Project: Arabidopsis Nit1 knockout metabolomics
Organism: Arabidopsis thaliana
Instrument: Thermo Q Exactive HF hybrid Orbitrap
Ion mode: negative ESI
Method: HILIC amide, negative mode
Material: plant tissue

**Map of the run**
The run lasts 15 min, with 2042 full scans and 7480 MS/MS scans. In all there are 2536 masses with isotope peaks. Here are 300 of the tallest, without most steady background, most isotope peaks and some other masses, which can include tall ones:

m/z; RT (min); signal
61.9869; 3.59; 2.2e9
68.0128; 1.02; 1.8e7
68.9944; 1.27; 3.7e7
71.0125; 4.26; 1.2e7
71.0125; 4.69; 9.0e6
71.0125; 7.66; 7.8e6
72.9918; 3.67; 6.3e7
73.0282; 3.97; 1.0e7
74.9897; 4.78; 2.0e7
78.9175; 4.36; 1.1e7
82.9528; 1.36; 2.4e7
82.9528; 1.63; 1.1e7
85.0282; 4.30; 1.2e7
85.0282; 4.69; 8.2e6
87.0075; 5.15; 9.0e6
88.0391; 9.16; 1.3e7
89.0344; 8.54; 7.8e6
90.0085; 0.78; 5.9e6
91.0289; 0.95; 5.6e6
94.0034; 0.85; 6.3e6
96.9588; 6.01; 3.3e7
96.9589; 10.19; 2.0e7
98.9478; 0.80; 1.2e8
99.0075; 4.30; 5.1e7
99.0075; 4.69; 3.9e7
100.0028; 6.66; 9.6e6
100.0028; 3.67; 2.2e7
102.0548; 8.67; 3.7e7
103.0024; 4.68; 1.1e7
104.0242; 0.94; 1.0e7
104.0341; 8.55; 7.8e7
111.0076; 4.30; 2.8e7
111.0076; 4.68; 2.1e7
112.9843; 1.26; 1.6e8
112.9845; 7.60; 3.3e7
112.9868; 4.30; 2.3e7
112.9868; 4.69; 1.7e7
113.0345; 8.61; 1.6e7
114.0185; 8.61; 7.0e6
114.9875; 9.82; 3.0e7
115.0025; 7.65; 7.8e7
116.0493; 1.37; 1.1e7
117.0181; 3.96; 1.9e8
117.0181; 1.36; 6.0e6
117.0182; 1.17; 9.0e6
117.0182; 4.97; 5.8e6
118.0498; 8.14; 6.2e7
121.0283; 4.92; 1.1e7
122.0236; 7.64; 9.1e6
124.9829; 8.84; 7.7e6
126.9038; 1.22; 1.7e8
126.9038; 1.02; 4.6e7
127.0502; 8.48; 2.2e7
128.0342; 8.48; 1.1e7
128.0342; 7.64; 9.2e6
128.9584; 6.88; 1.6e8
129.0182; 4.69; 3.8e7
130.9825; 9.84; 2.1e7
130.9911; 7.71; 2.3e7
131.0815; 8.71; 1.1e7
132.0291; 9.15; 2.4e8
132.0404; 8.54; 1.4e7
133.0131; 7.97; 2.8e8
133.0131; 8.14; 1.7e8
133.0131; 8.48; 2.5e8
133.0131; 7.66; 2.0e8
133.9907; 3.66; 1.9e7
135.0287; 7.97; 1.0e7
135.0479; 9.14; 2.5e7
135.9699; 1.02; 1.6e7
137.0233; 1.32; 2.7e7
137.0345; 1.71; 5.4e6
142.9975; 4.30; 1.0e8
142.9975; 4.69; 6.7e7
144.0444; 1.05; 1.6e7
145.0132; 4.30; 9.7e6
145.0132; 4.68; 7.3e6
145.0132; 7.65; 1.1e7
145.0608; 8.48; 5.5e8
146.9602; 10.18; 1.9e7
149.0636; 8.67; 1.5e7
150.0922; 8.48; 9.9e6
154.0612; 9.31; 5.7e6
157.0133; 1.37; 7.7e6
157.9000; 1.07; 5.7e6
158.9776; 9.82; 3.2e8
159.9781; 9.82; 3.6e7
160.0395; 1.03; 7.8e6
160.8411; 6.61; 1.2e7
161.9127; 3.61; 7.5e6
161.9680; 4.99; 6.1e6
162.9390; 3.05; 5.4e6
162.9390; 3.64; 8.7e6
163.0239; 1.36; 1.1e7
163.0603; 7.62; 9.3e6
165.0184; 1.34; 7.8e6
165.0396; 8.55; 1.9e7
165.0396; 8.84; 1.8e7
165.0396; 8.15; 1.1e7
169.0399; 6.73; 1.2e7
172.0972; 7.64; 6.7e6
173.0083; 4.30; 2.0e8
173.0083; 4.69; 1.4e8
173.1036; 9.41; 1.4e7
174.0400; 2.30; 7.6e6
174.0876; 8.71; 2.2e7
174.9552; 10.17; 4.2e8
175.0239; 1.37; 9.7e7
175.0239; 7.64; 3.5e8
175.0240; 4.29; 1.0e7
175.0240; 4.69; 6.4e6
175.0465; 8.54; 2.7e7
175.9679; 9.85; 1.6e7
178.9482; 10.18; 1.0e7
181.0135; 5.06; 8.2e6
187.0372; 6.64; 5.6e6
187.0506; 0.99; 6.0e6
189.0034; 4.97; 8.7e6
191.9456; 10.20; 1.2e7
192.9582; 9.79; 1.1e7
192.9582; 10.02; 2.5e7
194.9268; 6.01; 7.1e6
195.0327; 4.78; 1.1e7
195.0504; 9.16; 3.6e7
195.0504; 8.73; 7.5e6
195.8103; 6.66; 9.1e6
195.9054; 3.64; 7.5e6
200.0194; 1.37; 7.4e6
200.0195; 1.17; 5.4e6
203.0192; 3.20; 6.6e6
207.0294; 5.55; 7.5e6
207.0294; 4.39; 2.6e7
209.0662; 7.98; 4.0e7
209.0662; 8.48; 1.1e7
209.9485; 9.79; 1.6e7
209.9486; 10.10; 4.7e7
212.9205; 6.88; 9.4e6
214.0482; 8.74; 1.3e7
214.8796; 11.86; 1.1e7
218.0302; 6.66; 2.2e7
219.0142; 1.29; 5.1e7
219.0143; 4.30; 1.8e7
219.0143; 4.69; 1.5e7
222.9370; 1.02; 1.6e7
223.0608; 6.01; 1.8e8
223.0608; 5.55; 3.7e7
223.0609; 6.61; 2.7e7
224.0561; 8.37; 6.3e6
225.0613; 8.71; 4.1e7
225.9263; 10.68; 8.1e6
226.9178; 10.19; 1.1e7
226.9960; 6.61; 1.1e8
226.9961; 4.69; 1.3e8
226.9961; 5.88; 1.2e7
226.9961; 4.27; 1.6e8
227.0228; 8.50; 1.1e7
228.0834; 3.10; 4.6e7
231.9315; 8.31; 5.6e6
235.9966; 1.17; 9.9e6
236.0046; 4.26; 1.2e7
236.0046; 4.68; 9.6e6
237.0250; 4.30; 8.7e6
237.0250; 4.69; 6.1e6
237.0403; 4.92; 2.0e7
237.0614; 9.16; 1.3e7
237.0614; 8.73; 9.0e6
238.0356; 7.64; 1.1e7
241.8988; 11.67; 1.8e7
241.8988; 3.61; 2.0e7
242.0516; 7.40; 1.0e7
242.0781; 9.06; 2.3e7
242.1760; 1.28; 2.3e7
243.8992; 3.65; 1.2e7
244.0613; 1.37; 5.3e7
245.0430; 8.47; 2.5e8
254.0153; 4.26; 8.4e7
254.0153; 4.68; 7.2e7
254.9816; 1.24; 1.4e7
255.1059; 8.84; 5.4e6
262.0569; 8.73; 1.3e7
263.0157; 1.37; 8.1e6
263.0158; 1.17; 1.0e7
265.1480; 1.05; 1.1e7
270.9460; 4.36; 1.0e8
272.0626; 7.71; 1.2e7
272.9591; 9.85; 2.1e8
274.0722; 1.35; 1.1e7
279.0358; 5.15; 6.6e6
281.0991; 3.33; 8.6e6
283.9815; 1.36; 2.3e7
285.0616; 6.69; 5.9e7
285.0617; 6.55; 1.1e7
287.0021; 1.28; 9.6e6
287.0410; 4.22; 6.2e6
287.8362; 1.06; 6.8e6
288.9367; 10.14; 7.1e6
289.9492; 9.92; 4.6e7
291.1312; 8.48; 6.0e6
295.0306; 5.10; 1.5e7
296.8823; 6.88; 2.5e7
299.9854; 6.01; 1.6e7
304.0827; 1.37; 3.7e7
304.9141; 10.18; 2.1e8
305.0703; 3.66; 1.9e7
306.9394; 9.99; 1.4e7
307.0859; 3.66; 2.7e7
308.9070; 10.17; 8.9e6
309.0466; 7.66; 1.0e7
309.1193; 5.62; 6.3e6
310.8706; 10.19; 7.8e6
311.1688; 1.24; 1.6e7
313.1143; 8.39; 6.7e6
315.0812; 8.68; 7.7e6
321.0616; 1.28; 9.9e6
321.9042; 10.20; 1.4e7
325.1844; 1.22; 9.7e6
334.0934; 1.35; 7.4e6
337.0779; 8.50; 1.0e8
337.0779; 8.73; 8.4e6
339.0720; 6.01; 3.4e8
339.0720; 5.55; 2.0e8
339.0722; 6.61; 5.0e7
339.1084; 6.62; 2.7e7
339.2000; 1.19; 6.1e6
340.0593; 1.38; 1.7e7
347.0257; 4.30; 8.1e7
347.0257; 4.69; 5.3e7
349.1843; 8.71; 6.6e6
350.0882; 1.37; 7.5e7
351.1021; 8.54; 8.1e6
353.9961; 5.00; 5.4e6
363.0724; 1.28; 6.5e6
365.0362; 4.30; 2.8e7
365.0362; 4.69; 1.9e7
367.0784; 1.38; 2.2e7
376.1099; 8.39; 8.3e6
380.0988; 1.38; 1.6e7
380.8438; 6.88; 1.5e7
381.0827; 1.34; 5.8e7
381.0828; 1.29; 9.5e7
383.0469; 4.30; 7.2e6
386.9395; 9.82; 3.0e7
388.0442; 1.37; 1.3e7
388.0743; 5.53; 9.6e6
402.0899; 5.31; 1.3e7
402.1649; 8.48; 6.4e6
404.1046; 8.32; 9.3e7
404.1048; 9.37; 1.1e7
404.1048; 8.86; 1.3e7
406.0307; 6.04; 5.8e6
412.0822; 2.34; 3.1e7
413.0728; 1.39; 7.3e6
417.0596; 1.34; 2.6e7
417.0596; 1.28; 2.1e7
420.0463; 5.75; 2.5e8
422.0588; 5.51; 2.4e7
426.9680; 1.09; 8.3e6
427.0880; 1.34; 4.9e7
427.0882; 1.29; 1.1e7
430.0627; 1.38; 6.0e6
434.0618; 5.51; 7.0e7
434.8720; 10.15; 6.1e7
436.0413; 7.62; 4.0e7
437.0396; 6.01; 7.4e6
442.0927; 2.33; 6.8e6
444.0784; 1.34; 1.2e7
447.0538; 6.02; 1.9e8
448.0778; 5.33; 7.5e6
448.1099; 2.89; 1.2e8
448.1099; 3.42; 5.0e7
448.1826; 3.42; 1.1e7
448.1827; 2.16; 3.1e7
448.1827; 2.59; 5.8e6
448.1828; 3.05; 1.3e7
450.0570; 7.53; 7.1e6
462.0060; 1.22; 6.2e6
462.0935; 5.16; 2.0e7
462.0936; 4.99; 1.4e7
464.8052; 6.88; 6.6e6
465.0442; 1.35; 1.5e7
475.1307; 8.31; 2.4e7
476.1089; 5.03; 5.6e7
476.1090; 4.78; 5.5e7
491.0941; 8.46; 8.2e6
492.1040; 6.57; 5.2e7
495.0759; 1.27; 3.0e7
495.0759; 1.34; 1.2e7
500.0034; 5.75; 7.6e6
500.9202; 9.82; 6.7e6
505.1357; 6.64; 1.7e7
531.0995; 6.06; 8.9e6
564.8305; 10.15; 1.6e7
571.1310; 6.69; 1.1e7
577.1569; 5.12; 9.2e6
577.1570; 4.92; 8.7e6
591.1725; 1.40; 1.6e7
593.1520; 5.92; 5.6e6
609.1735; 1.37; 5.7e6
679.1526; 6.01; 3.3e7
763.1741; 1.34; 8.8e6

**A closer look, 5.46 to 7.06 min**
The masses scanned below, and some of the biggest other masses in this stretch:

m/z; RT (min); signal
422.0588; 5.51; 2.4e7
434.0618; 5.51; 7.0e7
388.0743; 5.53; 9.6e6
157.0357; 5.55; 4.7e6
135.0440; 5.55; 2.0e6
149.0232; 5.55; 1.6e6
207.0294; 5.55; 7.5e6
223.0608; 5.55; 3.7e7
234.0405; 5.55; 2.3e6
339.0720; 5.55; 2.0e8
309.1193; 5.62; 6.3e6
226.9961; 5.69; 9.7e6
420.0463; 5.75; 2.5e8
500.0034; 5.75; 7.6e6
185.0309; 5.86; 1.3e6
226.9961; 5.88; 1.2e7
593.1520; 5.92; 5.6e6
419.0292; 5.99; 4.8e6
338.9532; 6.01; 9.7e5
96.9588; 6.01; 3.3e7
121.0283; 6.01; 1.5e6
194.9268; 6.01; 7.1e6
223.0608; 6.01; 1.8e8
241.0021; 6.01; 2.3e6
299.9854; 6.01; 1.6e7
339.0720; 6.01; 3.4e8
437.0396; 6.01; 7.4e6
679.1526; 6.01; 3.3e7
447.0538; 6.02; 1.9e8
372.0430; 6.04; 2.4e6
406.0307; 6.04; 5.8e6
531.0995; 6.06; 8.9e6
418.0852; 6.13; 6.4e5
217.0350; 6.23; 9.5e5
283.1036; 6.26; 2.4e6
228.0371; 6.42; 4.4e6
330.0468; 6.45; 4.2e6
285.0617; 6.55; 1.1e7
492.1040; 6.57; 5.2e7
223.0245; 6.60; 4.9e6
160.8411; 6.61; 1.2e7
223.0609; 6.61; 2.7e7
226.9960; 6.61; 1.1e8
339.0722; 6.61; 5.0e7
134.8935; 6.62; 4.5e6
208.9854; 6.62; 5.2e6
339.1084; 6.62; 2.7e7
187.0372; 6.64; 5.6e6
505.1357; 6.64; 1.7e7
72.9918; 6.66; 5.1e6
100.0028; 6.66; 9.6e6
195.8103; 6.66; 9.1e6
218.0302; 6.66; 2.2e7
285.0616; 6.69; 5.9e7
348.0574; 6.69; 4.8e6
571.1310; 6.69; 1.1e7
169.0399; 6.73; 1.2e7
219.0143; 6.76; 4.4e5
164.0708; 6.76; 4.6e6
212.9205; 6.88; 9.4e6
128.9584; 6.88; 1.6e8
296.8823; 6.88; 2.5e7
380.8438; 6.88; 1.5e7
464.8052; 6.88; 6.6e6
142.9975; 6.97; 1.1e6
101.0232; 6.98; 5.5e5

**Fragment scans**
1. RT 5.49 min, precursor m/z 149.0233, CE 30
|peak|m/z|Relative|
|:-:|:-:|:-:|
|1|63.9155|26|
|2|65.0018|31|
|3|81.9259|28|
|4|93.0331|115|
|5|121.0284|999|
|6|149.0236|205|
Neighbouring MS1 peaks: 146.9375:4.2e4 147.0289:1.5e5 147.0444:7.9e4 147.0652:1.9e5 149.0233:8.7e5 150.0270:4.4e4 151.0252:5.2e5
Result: Ion formula probably C8H5O3-.
Fragment ions:
93.0331: C6H5O- (C2O2 lost)
121.0284: C7H5O2- (CO lost)
149.0236: C8H5O3- precursor

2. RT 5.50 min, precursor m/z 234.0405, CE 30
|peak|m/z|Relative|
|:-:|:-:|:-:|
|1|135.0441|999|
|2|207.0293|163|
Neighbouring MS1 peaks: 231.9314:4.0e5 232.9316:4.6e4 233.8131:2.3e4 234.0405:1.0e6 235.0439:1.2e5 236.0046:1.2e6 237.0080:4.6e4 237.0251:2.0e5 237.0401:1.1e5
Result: Ion formula probably C11H8NO5-.
Fragment ions:
135.0441: C8H7O2- (C3HNO3 lost)
207.0293: C10H7O5- (HCN lost)

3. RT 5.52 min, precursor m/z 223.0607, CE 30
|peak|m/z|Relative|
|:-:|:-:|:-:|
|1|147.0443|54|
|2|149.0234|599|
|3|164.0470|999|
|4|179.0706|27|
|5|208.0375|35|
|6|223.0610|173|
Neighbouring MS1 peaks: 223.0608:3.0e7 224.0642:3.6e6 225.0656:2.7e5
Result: The ion is C11H11O5-.
Fragment ions:
147.0443: C9H7O2- (C2H4O3 lost)
149.0234: C8H5O3- (C3H6O2 lost)
223.0610: C11H11O5- precursor

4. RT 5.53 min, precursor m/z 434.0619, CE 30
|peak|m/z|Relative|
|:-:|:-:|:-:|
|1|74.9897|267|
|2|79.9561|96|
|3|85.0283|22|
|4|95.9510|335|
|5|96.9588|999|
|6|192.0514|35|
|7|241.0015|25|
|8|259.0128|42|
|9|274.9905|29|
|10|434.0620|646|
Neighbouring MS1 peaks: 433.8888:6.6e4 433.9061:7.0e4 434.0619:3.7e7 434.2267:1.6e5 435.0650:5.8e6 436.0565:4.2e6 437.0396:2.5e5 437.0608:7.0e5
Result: The ion is C13H24NO9S3-.
Fragment ions:
74.9897: C2H3OS-
96.9588: HO4S-
259.0128: C7H15O4S3-
434.0620: C13H24NO9S3- precursor

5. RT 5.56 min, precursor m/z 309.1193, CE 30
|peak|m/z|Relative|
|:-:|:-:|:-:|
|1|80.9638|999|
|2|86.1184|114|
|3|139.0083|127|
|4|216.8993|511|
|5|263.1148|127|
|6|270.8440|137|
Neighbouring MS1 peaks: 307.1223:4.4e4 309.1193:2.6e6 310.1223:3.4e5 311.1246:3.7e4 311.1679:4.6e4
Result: The ion is C12H21O9-. This scan alone may not settle the call. Much of the strong signal is not assigned to this ion.

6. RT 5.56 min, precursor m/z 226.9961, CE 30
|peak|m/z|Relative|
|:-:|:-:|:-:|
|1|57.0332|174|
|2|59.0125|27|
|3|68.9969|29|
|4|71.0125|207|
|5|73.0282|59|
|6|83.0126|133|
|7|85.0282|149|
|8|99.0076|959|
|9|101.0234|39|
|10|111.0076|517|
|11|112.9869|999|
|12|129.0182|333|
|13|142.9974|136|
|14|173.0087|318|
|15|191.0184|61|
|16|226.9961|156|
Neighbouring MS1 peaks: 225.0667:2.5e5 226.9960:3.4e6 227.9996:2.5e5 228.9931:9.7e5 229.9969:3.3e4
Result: Ion C6H8ClO7-, likely [M-H]- of C6H9ClO7; structure open.
Fragment ions:
57.0332: C3H5O-
71.0125: C3H3O2-
73.0282: C3H5O2-
83.0126: C4H3O2-
85.0282: C4H5O2-
99.0076: C4H3O3-
111.0076: C5H3O3-
112.9869: C4HO4-
129.0182: C5H5O4- (CH3ClO3 lost)
142.9974: C5H3O5-
173.0087: C6H5O6-
191.0184: C6H7O7- (HCl lost)
226.9961: C6H8ClO7- precursor
Chance of each structure:
O=C1OC(C(O)CO)C2(O)OC12O as [M+Cl]-, p=0.08
5-[(1S)-1,2-dihydroxyethyl]-4-hydroperoxyoxolane-2,3-dione, O=C1OC(C(O)CO)C(OO)C1=O as [M+Cl]-, p=0.07
5-[(1S)-1,2-dihydroxyethyl]-3,3-dihydroxyoxolane-2,4-dione, O=C1OC(C(O)CO)C(=O)C1(O)O as [M+Cl]-, p=0.06
O=C(O)C(O)C(O)C(Cl)C(O)C(=O)O as [M-H]- (in silico), p=0.04
other, p=0.75

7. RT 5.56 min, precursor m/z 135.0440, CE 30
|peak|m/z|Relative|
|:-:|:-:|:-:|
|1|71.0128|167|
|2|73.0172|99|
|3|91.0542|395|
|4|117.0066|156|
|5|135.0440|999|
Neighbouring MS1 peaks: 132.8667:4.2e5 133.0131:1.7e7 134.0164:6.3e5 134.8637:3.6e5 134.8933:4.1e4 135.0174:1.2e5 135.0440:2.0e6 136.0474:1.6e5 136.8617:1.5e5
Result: Appears at about the same time as scan 2, which has this ion among its fragments, so it may be a piece broken off in the ion source. From this scan alone: The ion is C8H7O2-.
Fragment ions:
71.0128: C3H3O2- (C5H4 lost)
91.0542: C7H7- (CO2 lost)
135.0440: C8H7O2- precursor
Chance of each structure for C8H8O2 [M-H]-:
o-Toluic acid, Cc1ccccc1C(=O)O, p=0.07
4-Methylbenzoic acid, Cc1ccc(C(=O)O)cc1, p=0.03
other, p=0.90

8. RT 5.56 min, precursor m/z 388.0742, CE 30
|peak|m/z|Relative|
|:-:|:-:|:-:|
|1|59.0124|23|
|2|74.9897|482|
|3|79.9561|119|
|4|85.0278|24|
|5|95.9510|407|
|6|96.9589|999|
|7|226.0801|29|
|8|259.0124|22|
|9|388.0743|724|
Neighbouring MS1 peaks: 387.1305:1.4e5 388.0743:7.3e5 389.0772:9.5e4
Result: Ion C12H22NO9S2-, likely [M-H]- of C12H23NO9S2; structure open.
Fragment ions:
74.9897: C2H3OS-
96.9589: HO4S-
388.0743: C12H22NO9S2- precursor
Chance of each structure for C12H23NO9S2 [M-H]-:
n-Pentyl glucosinolate, CCCCCC(=NOS(=O)(=O)O)SC1OC(CO)C(O)C(O)C1O, p=0.13
CC(C)CCC(=NOS(=O)(=O)O)SC1OC(CO)C(O)C(O)C1O, p=0.07
2-Methylbutyl glucosinolate, CCC(C)CC(=NOS(=O)(=O)O)SC1OC(CO)C(O)C(O)C1O, p=0.06
CCC(CC)C(=NOS(=O)(=O)O)SC1OC(CO)C(O)C(O)C1O, p=0.04
other, p=0.70

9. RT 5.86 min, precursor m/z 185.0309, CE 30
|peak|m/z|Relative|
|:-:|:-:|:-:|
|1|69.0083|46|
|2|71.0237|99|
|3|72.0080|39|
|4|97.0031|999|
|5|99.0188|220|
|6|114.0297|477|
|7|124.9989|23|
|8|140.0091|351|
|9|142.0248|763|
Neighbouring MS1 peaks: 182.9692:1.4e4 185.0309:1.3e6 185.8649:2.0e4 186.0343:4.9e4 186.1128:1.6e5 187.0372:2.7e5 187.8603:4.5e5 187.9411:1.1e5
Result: Ion formula probably C5H5N4O4-.
Fragment ions:
69.0083: C2HN2O-
71.0237: C2H3N2O-
97.0031: C3HN2O2- (C2H4N2O2 lost)
99.0188: C3H3N2O2- (C2H2N2O2 lost)
114.0297: C3H4N3O2- (C2HNO2 lost)
140.0091: C4H2N3O3- (CH3NO lost)
142.0248: C4H4N3O3- (HNCO lost)

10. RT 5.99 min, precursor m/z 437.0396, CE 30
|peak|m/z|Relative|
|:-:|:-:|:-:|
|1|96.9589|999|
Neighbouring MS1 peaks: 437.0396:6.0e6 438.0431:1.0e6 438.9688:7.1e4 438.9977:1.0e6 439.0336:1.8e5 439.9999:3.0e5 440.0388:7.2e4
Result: The ion is C15H17O13S-. This ion alone may not settle the call.
Fragment ions:
96.9589: HO4S-

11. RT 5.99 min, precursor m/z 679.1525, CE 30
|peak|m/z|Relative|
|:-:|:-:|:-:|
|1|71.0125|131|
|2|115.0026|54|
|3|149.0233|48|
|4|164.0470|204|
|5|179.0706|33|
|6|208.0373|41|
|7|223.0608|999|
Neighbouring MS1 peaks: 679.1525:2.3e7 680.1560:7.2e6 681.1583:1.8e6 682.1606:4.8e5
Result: The ion is C30H31O18-.
Fragment ions:
71.0125: C3H3O2-
115.0026: C4H3O4-
149.0233: C8H5O3-
223.0608: C11H11O5-

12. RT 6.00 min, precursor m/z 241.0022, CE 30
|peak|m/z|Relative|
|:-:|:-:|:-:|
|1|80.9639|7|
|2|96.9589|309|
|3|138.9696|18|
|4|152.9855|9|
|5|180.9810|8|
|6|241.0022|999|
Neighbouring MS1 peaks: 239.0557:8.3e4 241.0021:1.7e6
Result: The ion is C6H9O8S-.
Fragment ions:
96.9589: HO4S-
138.9696: C2H3O5S-
241.0022: C6H9O8S- precursor

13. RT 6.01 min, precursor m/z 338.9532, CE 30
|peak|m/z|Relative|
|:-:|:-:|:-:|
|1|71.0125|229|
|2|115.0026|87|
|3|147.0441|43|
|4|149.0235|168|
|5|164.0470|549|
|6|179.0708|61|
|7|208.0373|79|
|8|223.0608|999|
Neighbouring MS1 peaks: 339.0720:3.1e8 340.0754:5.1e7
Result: Fragments with one fitting formula: 115.0026 C4H3O4-, 71.0125 C3H3O2-. The spectrum may be mixed.

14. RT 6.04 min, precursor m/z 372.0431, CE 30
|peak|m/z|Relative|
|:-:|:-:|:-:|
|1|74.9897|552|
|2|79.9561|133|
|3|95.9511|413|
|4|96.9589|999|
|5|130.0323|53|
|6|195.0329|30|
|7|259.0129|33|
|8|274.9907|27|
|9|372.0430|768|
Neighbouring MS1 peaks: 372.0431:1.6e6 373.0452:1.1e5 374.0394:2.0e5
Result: [M-H]- of C11H19NO9S2; best candidate, uncertain: Gluconapin, C=CCCC(=NOS(=O)(=O)O)SC1OC(CO)C(O)C(O)C1O. Likely class: Organooxygen compounds.
Fragment ions:
74.9897: C2H3OS-
96.9589: HO4S-
130.0323: C5H8NOS-
372.0430: C11H18NO9S2- precursor
Chance of each structure for C11H19NO9S2 [M-H]-:
Gluconapin, C=CCCC(=NOS(=O)(=O)O)SC1OC(CO)C(O)C(O)C1O, p=0.56
2-Methyl-2-propenyl glucosinolate, C=C(C)CC(=NOS(=O)(=O)O)SC1OC(CO)C(O)C(O)C1O, p=0.14
C=CCC1C(SC2OC(CO)C(O)C(O)C2O)N1OS(=O)(=O)O, p=0.05
other, p=0.25

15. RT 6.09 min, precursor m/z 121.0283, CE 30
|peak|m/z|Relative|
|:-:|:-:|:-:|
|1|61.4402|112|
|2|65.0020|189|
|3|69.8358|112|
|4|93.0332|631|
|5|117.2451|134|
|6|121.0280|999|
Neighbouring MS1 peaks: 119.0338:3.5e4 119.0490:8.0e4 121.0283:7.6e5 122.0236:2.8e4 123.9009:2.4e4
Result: Ion C7H5O2-, likely [M-H]- of C7H6O2; structure open. This scan alone may not settle the call.
Fragment ions:
65.0020: C4HO- (C3H4O lost)
93.0332: C6H5O- (CO lost)
121.0280: C7H5O2- precursor
Chance of each structure for C7H6O2 [M-H]-:
3-Hydroxybenzaldehyde, O=Cc1cccc(O)c1, p=0.09
6-oxabicyclo[3.2.1]octa-1,3,5(8)-trien-2-ol, Oc1ccc2cc1CO2, p=0.03
other, p=0.88

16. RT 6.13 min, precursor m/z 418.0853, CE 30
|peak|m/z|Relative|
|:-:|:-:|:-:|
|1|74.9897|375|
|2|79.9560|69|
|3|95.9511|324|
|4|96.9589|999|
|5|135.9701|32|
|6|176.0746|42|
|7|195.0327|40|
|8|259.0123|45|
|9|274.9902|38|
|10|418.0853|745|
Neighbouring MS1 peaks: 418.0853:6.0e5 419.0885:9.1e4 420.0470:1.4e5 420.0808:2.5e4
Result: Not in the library, but it fragments like 2-Hydroxy-3-butenyl-glucosinolate (C=CC(O)CC(=NOS(=O)(=O)O)SC1OC(CO)C(O)C(O)C1O) offset by +30.0470 = +C2H6. Formula C13H25NO10S2, [M-H]-. The scaffold is a hypothesis.
Fragment ions:
74.9897: C2H3OS-
96.9589: HO4S-
135.9701: C2H2NO4S-
176.0746: C7H14NO2S-
195.0327: C6H11O5S-
259.0123: C6H11O9S-
418.0853: C13H24NO10S2- precursor

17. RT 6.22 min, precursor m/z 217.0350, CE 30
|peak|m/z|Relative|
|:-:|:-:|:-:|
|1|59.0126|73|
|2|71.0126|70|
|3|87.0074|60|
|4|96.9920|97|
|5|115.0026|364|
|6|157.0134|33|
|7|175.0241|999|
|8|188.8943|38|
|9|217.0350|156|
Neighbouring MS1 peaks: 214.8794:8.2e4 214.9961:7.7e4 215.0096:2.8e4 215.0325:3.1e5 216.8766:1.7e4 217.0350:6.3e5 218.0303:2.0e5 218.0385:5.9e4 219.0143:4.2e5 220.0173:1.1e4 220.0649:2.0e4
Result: Ion C8H9O7-, likely [M-H]- of C8H10O7; structure open.
Fragment ions:
59.0126: C2H3O2-
71.0126: C3H3O2-
87.0074: C3H3O3-
96.9920: C4HO3-
115.0026: C4H3O4-
175.0241: C6H7O6- (C2H2O lost)
217.0350: C8H9O7- precursor
Chance of each structure for C8H10O7 [M-H]-:
CC(=O)OC1=C(O)C(C(O)CO)OC1=O, p=0.25
CC(=O)OC1=C(O)C(=O)OC1C(O)CO, p=0.25
CC(=O)OCC(O)C1OC(=O)C(O)=C1O, p=0.06
other, p=0.44

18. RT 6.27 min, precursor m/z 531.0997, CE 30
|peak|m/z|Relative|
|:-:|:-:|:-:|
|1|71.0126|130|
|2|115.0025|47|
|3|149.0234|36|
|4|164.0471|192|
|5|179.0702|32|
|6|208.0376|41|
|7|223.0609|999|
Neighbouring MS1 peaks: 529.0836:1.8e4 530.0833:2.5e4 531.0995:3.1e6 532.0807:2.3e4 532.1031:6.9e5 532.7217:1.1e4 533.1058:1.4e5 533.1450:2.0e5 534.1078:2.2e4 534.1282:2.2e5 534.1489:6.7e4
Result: Tentative formulas, best first: C21H23O16- 0.71. Top candidate: [M-H]- of C21H24O16. Assuming C21H23O16-: assigned product ions: 223.0609 C11H11O5-, 115.0025 C4H3O4-, 71.0126 C3H3O2-.

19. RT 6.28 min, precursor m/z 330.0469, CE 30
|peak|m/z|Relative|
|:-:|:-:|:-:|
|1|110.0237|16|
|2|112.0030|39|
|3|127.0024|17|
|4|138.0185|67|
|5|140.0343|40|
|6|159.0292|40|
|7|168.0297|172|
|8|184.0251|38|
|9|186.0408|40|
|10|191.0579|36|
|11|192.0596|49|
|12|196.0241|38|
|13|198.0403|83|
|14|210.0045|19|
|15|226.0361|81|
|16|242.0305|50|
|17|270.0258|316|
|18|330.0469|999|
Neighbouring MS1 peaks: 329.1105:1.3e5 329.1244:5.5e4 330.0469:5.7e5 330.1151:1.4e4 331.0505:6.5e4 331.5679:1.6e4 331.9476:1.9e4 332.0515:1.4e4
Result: Fragments with one fitting formula: 140.0343 C6H6NO3-, 127.0024 C5H3O4-, 112.0030 C4H2NO3-. Tentative formulas, best first: C13H16NO5S2- 0.13.

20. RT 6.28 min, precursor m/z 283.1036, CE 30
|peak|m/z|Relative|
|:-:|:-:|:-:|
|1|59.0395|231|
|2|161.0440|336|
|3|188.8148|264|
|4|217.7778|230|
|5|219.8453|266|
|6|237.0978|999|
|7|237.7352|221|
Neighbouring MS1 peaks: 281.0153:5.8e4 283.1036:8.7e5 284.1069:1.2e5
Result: Ion formula probably C10H19O9-.
Fragment ions:
161.0440: C6H9O5-
237.0978: C9H17O7- (CH2O2 lost)

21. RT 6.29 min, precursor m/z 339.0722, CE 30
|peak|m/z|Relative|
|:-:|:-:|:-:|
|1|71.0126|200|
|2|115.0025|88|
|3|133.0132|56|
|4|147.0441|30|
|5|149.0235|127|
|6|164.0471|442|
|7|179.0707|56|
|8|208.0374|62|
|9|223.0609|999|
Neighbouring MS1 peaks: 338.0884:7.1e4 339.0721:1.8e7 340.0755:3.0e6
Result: Level 2: Sinapoyl malate | C15H16O9 | [M-H]- | COc1cc(C=CC(=O)OC(CC(=O)O)C(=O)O)cc(OC)c1O.
Fragment ions:
71.0126: C3H3O2-
115.0025: C4H3O4-
133.0132: C4H5O5-
147.0441: C9H7O2-
149.0235: C8H5O3-
179.0707: C10H11O3-
223.0609: C11H11O5-

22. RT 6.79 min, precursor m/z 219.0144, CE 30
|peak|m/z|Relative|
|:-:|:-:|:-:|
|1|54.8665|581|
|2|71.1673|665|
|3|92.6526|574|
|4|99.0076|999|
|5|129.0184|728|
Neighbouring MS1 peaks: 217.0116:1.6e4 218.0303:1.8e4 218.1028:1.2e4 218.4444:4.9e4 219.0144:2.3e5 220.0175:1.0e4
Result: The ion is C7H7O8-. This scan alone may not settle the call. Much of the strong signal is not assigned to this ion.

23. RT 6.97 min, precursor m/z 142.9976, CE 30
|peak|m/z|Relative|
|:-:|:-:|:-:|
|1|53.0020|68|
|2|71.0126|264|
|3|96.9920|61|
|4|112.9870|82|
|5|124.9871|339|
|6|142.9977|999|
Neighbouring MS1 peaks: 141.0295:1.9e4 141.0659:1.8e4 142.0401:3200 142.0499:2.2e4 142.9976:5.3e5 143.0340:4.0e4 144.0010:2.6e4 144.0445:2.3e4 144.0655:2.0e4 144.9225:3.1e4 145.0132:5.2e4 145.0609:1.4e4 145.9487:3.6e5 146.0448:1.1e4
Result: The ion is C5H3O5-.
Fragment ions:
53.0020: C3HO- (C2H2O4 lost)
71.0126: C3H3O2- (C2O3 lost)
96.9920: C4HO3- (CH2O2 lost)
112.9870: C4HO4- (CH2O lost)
142.9977: C5H3O5- precursor

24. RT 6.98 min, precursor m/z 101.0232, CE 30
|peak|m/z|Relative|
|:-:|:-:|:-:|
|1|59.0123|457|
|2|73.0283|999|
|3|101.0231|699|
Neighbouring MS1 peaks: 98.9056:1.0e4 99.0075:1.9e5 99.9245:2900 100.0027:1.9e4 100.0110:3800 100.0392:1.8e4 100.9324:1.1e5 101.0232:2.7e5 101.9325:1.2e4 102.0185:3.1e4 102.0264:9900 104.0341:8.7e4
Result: The ion is C4H5O3-.
Fragment ions:
59.0123: C2H3O2- (C2H2O lost)
73.0283: C3H5O2- (CO lost)
101.0231: C4H5O3- precursor

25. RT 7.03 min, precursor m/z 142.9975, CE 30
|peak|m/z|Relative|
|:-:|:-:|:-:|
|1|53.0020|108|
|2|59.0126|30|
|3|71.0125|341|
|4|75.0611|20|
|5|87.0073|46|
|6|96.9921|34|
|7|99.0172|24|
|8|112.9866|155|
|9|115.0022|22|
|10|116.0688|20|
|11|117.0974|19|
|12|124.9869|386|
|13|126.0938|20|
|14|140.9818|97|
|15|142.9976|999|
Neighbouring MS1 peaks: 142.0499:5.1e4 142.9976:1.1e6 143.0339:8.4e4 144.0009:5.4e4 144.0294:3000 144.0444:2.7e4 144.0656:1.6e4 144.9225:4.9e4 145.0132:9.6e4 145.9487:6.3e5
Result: The ion is C5H3O5-.
Fragment ions:
53.0020: C3HO- (C2H2O4 lost)
59.0126: C2H3O2- (C3O3 lost)
71.0125: C3H3O2- (C2O3 lost)
87.0073: C3H3O3- (C2O2 lost)
96.9921: C4HO3- (CH2O2 lost)
112.9866: C4HO4- (CH2O lost)
115.0022: C4H3O4- (CO lost)
142.9976: C5H3O5- precursor

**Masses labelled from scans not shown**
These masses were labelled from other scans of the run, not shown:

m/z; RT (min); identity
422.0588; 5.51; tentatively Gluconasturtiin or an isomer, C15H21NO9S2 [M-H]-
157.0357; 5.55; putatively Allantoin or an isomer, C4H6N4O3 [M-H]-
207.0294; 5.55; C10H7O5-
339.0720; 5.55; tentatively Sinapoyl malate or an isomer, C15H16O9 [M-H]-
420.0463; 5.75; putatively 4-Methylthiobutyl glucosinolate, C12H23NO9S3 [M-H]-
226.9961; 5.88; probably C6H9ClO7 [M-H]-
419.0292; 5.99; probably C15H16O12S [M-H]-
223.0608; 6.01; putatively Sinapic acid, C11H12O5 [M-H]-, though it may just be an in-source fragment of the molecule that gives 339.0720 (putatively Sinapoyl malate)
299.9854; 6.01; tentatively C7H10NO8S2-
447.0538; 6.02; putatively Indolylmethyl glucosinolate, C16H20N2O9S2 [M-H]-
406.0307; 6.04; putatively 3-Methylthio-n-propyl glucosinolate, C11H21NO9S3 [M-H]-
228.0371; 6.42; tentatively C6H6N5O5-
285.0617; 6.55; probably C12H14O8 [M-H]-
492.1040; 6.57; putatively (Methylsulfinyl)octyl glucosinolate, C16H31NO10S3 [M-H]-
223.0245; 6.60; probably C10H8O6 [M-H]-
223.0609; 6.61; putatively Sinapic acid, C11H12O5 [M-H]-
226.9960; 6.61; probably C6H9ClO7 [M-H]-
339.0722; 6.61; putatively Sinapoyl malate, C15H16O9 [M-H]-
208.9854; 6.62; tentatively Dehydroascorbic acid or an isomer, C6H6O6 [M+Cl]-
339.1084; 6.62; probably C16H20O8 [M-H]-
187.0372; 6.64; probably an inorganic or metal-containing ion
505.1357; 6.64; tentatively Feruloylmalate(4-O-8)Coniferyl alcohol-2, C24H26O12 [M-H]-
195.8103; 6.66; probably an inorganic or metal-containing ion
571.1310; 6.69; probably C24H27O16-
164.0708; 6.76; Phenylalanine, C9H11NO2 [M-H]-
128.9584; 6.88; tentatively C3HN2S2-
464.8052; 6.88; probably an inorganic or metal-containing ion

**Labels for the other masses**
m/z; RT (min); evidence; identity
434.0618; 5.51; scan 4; C13H24NO9S3-
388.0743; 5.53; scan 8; probably C12H23NO9S2 [M-H]-
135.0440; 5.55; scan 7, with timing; C8H7O2-, probably an in-source fragment of the molecule that gives 234.0405 (tentatively C11H8NO5-)
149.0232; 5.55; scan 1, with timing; C8H5O3-, probably an in-source fragment of the molecule that gives 223.0608 (C11H11O5-)
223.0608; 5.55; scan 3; C11H11O5-
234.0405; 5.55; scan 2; tentatively C11H8NO5-
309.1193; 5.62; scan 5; probably C12H21O9- (the spectrum may be mixed)
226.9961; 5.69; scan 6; probably C6H9ClO7 [M-H]-
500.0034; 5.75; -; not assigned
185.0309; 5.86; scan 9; tentatively C5H5N4O4-
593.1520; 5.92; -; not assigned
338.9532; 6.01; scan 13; not assigned
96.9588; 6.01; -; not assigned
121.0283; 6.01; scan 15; probably C7H6O2 [M-H]-
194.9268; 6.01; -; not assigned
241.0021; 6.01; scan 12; C6H9O8S-
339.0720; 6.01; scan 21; putatively Sinapoyl malate, C15H16O9 [M-H]-
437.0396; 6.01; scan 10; probably C15H17O13S-
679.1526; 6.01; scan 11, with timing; probably [2M-H]- of the molecule that gives 339.0720 (putatively Sinapoyl malate)
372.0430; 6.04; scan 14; tentatively Gluconapin, C11H19NO9S2 [M-H]-
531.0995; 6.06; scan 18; not assigned
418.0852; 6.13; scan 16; probably C13H25NO10S2 [M-H]-
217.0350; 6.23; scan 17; probably C8H10O7 [M-H]-
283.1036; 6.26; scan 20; tentatively C10H19O9-
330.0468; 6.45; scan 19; not assigned
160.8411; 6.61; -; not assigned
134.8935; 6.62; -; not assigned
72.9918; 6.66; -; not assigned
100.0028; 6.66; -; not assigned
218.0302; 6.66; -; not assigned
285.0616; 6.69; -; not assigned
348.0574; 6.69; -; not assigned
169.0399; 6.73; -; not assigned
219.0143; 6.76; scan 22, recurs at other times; probably C7H7O8- (the spectrum may be mixed) (perhaps background, or a peak's tail)
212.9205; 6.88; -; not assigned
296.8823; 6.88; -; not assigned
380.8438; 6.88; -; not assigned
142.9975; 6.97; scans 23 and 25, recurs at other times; C5H3O5- (perhaps background, or a peak's tail)
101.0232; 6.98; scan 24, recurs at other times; C4H5O3- (perhaps background, or a peak's tail)

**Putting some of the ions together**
- At 6.01 min, 2 masses probably come from one molecule, putatively Sinapoyl malate (C15H16O9): 339.0720 [M-H]- and 679.1526 [2M-H]-.